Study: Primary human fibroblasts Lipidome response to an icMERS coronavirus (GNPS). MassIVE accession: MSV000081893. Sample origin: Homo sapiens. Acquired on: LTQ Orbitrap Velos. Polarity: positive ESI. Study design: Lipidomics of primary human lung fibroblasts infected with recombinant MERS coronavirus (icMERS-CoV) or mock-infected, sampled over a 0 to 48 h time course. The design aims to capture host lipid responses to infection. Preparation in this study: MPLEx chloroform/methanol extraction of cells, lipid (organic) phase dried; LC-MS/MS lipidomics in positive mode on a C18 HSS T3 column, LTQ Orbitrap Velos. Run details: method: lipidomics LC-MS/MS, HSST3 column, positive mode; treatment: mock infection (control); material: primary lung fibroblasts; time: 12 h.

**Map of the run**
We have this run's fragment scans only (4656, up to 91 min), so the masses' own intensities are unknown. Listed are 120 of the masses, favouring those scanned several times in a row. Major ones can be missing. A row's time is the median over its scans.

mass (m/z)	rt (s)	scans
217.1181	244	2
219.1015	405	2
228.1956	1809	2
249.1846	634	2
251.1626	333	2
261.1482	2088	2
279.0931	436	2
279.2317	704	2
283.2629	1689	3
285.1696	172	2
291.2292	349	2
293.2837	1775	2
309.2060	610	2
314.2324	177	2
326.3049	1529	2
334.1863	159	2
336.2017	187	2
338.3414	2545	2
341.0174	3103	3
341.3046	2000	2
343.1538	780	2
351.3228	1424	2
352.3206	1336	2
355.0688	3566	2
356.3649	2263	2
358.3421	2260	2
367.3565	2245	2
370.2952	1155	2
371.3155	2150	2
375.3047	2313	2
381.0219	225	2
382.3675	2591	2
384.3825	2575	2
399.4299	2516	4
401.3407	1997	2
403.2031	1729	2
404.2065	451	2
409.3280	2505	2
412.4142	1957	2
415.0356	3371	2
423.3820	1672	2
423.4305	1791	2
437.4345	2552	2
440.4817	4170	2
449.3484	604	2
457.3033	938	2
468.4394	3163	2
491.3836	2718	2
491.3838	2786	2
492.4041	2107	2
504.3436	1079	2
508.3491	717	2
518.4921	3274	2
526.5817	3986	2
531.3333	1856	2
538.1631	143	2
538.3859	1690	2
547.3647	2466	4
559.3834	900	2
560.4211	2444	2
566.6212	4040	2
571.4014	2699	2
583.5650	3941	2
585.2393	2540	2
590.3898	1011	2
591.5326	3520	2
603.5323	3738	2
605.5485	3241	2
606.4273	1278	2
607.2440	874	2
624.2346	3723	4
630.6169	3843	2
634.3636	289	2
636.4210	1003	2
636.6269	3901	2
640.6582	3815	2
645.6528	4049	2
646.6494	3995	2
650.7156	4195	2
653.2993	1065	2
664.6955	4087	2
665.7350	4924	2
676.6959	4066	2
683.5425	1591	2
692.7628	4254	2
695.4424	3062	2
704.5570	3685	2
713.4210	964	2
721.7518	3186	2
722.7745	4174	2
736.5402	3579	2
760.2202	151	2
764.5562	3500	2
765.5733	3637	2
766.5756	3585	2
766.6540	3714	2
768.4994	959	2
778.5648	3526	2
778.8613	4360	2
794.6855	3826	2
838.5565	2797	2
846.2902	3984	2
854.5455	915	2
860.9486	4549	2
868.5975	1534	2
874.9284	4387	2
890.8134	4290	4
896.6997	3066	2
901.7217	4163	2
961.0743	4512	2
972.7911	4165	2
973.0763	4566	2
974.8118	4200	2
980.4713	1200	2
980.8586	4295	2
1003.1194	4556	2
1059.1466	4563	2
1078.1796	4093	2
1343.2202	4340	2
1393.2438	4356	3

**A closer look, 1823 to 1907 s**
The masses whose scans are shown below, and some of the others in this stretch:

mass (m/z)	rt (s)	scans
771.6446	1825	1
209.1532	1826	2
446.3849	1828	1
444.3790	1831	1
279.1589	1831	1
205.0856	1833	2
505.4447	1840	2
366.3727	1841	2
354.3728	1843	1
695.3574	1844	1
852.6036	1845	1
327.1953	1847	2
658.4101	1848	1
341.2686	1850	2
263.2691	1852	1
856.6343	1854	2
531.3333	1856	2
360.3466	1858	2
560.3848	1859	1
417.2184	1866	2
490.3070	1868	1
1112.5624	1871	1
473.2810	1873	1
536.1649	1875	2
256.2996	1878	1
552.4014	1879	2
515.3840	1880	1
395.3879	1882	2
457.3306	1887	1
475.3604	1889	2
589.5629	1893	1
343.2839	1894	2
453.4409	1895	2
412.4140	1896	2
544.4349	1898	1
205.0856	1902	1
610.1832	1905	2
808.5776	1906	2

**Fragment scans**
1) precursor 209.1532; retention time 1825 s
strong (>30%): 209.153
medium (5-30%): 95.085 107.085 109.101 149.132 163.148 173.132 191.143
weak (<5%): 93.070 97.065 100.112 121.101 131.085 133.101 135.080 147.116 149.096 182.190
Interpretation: Composition C13H21O2+; not identified further.
Peaks: m/z 93.070 C7H9+; m/z 95.085 C7H11+; m/z 97.065 C6H9O+; m/z 107.085 C8H11+; m/z 109.101 C8H13+; m/z 121.101 C9H13+ (C4H8O2 lost); m/z 131.085 C10H11+; m/z 133.101 C10H13+ (C3H8O2 lost); m/z 135.080 C9H11O+ (C4H10O lost); m/z 147.116 C11H15+ (C2H6O2 lost); m/z 149.096 C10H13O+ (C3H8O lost); m/z 149.132 C11H17+ (C2H4O2 lost); m/z 163.148 C12H19+ (CH2O2 lost); m/z 173.132 C13H17+ (2 H2O lost); m/z 191.143 C13H19O+ (H2O lost); m/z 209.153 precursor

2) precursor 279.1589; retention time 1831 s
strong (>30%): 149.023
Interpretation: Tentatively Dibutyl phthalate, CCCCOC(=O)c1ccccc1C(=O)OCCCC or a related isomer (C16H22O4, [M+H]+).
Peaks: m/z 149.023 C8H5O3+

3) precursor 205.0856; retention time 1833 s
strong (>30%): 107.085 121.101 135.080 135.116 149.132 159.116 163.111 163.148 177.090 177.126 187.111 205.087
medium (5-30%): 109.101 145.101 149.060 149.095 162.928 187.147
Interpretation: Composition C12H13O3+; not identified further.

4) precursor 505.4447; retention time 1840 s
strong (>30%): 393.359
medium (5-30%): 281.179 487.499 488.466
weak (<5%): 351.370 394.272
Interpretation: Candidate ion formulas, none certain: C30H57N4O2+ 0.09. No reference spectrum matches.

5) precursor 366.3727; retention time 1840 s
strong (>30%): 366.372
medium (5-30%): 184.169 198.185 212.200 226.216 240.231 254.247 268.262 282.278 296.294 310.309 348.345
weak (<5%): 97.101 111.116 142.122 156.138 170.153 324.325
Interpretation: Composition C24H48NO+; not identified further.
Peaks: m/z 97.101 C7H13+; m/z 111.116 C8H15+; m/z 142.122 C8H16NO+; m/z 156.138 C9H18NO+; m/z 170.153 C10H20NO+; m/z 184.169 C11H22NO+; m/z 198.185 C12H24NO+; m/z 212.200 C13H26NO+; m/z 226.216 C14H28NO+; m/z 240.231 C15H30NO+; m/z 254.247 C16H32NO+; m/z 268.262 C17H34NO+ (C7H14 lost); m/z 282.278 C18H36NO+ (C6H12 lost); m/z 296.294 C19H38NO+ (C5H10 lost); m/z 310.309 C20H40NO+ (C4H8 lost); m/z 324.325 C21H42NO+ (C3H6 lost); m/z 366.372 precursor

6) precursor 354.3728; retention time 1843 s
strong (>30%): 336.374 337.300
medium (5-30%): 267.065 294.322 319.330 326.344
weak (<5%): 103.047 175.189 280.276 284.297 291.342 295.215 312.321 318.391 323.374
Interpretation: Tentative composition C23H48NO+. This scan alone may not settle the call. Some main peaks are unassigned, so the spectrum may be mixed.

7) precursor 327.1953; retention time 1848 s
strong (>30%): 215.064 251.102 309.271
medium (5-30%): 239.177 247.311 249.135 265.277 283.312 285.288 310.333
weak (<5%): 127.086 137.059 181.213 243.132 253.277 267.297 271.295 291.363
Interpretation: Composition C21H27O3+; not identified further. This scan alone may not settle the call.

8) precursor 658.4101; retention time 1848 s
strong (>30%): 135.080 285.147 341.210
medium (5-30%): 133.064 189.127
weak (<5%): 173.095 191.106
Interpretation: Ion C41H56NO6+, likely [M+NH4]+ of C41H52O6; structure open. Likely class: Benzene and substituted derivatives.
Structure candidates for C41H52O6 [M+NH4]+, most likely first: 22% CC(C)(C)c1ccc(OCC(O)COc2ccc(C(C)(C)c3ccc(OCC(O)COc4ccc(C(C)(C)C)cc4)cc3)cc2)cc1 (in silico); 78% not listed
Peaks: m/z 133.064 C9H9O+; m/z 135.080 C9H11O+; m/z 189.127 C13H17O+; m/z 285.147 C18H21O3+; m/z 341.210 C22H29O3+

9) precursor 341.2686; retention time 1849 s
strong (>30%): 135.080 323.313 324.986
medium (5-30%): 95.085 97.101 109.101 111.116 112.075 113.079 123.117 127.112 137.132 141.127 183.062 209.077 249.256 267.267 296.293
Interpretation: Precursor loses C2H2O3 to 267.267. Fragments with one fitting formula: 137.132 C10H17+, 123.117 C9H15+, 111.116 C8H15+, 109.101 C8H13+, 97.101 C7H13+, 95.085 C7H11+. No confident formula. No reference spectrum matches.

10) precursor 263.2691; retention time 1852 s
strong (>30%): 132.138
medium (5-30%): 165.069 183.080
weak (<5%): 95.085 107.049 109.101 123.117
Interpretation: Tentative composition C14H35N2O2+.
Peaks: m/z 132.138 C7H18NO+

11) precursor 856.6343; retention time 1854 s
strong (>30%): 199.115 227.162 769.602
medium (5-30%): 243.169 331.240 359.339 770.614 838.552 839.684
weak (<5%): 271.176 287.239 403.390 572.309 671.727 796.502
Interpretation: [M+NH4]+ of C44H86O14; probably CCCCCCCCCCCC(=O)OCCOCCOCCOCCOCCOCCOCCOCCOCCOCCOCCOC(=O)CCCCCCCCC or a near isomer. This scan alone may not settle the call.
Peaks: m/z 227.162 C13H23O3+; m/z 331.240 C25H31+; m/z 769.602 C41H85O12+ (C3H5NO2 lost)

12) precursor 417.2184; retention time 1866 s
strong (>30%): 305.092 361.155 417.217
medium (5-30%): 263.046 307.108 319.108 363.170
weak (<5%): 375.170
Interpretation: Precursor loses C4H8 to 361.155. Candidate ion formulas, none certain: C24H34O4P+ 0.31. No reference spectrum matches.

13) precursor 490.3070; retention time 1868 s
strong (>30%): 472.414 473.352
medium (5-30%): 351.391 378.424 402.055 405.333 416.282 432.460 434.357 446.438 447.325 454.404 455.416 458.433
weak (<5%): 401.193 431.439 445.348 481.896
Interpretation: Tentative composition C28H45NO4P+. This ion alone may not settle the call. Some main peaks are unassigned, so the spectrum may be mixed.

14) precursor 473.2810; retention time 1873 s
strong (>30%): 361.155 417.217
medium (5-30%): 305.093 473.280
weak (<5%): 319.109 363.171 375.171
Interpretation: Ion C28H42O4P+, likely [M+H]+ of C28H41O4P; structure open.
Structure candidates for C28H41O4P [M+H]+, most likely first: 31% CC(C)(C)c1cc2c(c(C(C)(C)C)c1)OP(=O)(O)Oc1c-2cc(C(C)(C)C)cc1C(C)(C)C; 3% CCCc1cc2c(c(C(C)(C)C)c1)OP(=O)(O)Oc1c(cc(CCC)cc1C(C)(C)C)CC2; 66% not listed
Peaks: m/z 305.093 C16H18O4P+; m/z 361.155 C20H26O4P+; m/z 417.217 C24H34O4P+ (C4H8 lost); m/z 473.280 precursor

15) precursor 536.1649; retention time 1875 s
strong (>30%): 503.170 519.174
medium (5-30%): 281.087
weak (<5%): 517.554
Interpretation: Likely siloxane background ion. This scan alone may not settle the call.

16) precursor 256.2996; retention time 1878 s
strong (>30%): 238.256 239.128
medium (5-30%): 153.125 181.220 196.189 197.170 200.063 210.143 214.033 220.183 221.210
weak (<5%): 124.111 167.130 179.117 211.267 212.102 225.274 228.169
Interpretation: Tentative composition C17H38N+. Some main peaks are unassigned, so the spectrum may be mixed.

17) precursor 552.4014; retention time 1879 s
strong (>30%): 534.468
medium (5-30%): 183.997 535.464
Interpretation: Composition C28H59NO7P+; not identified further. This scan alone may not settle the call. Some main peaks are unassigned, so the spectrum may be mixed.

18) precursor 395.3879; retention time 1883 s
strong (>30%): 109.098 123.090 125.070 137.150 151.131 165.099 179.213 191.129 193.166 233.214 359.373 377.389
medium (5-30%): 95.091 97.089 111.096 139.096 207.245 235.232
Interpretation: Composition C26H51O2+; not identified further. This scan alone may not settle the call. Some main peaks are unassigned, so the spectrum may be mixed.

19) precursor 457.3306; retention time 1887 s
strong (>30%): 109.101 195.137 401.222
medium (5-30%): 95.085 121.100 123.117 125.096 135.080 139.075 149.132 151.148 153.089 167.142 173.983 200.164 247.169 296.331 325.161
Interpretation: Fragments with one fitting formula: 151.148 C11H19+, 123.117 C9H15+, 109.101 C8H13+, 95.085 C7H11+. No confident formula. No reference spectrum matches.

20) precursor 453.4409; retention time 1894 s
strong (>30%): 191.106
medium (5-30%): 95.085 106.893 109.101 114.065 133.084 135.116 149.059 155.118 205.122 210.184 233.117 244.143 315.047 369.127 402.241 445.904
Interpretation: Fragments with one fitting formula: 109.101 C8H13+, 95.085 C7H11+. Candidate ion formulas, none certain: C28H57N2O2+ 0.49. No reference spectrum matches.

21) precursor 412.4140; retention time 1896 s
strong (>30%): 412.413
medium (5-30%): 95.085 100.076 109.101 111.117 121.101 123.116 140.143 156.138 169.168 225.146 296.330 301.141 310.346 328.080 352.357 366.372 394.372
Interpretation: Tentative composition C26H54NO2+. This scan alone may not settle the call.
Peaks: m/z 95.085 C7H11+; m/z 100.076 C5H10NO+; m/z 109.101 C8H13+; m/z 111.117 C8H15+; m/z 121.101 C9H13+; m/z 123.116 C9H15+; m/z 140.143 C9H18N+; m/z 156.138 C9H18NO+; m/z 296.330 C20H42N+; m/z 310.346 C21H44N+; m/z 352.357 C23H46NO+ (C3H8O lost); m/z 366.372 C24H48NO+ (C2H6O lost); m/z 412.413 precursor

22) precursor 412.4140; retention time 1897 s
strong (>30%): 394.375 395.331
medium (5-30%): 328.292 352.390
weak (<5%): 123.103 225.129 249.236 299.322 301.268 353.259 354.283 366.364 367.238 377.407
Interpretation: Tentative composition C26H54NO2+. Some main peaks are unassigned, so the spectrum may be mixed.

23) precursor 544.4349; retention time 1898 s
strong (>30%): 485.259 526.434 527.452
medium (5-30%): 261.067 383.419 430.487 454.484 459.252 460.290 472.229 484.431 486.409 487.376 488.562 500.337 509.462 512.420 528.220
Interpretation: Tentative composition C34H58NO4+. This scan alone may not settle the call.

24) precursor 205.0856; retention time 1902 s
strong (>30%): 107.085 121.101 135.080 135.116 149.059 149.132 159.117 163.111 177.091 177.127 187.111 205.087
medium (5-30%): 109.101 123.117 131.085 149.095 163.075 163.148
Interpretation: Composition C12H13O3+; not identified further.

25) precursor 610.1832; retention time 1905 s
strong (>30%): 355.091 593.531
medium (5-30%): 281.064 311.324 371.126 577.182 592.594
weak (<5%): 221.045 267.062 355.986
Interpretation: Likely siloxane background ion. This scan alone may not settle the call.

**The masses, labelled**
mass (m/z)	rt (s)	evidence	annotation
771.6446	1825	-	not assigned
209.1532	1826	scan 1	C13H21O2+
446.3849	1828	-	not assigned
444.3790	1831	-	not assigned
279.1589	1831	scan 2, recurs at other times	tentatively Dibutyl phthalate or an isomer, C16H22O4 [M+H]+, usually a lab contaminant (perhaps background, or a peak's tail)
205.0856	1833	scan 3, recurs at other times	probably C12H13O3+ (perhaps background, or a peak's tail)
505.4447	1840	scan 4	not assigned
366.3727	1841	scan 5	C24H48NO+
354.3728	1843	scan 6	tentatively C23H48NO+ (the spectrum may be mixed)
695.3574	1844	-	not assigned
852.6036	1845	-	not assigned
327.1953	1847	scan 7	probably C21H27O3+
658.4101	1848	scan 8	probably C41H52O6 [M+NH4]+
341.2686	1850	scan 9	not assigned
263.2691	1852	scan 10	tentatively C14H35N2O2+
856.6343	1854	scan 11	likely CCCCCCCCCCCC(=O)OCCOCCOCCOCCOCCOCCOCCOCCOCCOCCOCCOC(=O)CCCCCCCCC or an isomer, C44H86O14 [M+NH4]+, usually a lab contaminant
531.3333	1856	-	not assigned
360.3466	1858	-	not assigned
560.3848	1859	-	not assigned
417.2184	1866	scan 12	not assigned
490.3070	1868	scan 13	tentatively C28H45NO4P+ (the spectrum may be mixed)
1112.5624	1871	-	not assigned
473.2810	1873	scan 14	probably C28H41O4P [M+H]+
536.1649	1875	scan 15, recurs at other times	probably a siloxane background ion (perhaps background, or a peak's tail)
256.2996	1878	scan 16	tentatively C17H38N+ (the spectrum may be mixed)
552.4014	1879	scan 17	probably C28H59NO7P+ (the spectrum may be mixed)
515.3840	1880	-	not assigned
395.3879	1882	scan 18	probably C26H51O2+ (the spectrum may be mixed)
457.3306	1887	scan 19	not assigned
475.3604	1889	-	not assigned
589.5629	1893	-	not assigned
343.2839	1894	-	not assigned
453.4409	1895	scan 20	not assigned
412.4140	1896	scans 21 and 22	tentatively C26H54NO2+
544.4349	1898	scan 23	tentatively C34H58NO4+
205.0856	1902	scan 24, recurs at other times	probably C12H13O3+ (perhaps background, or a peak's tail)
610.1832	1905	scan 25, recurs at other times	probably a siloxane background ion (perhaps background, or a peak's tail)
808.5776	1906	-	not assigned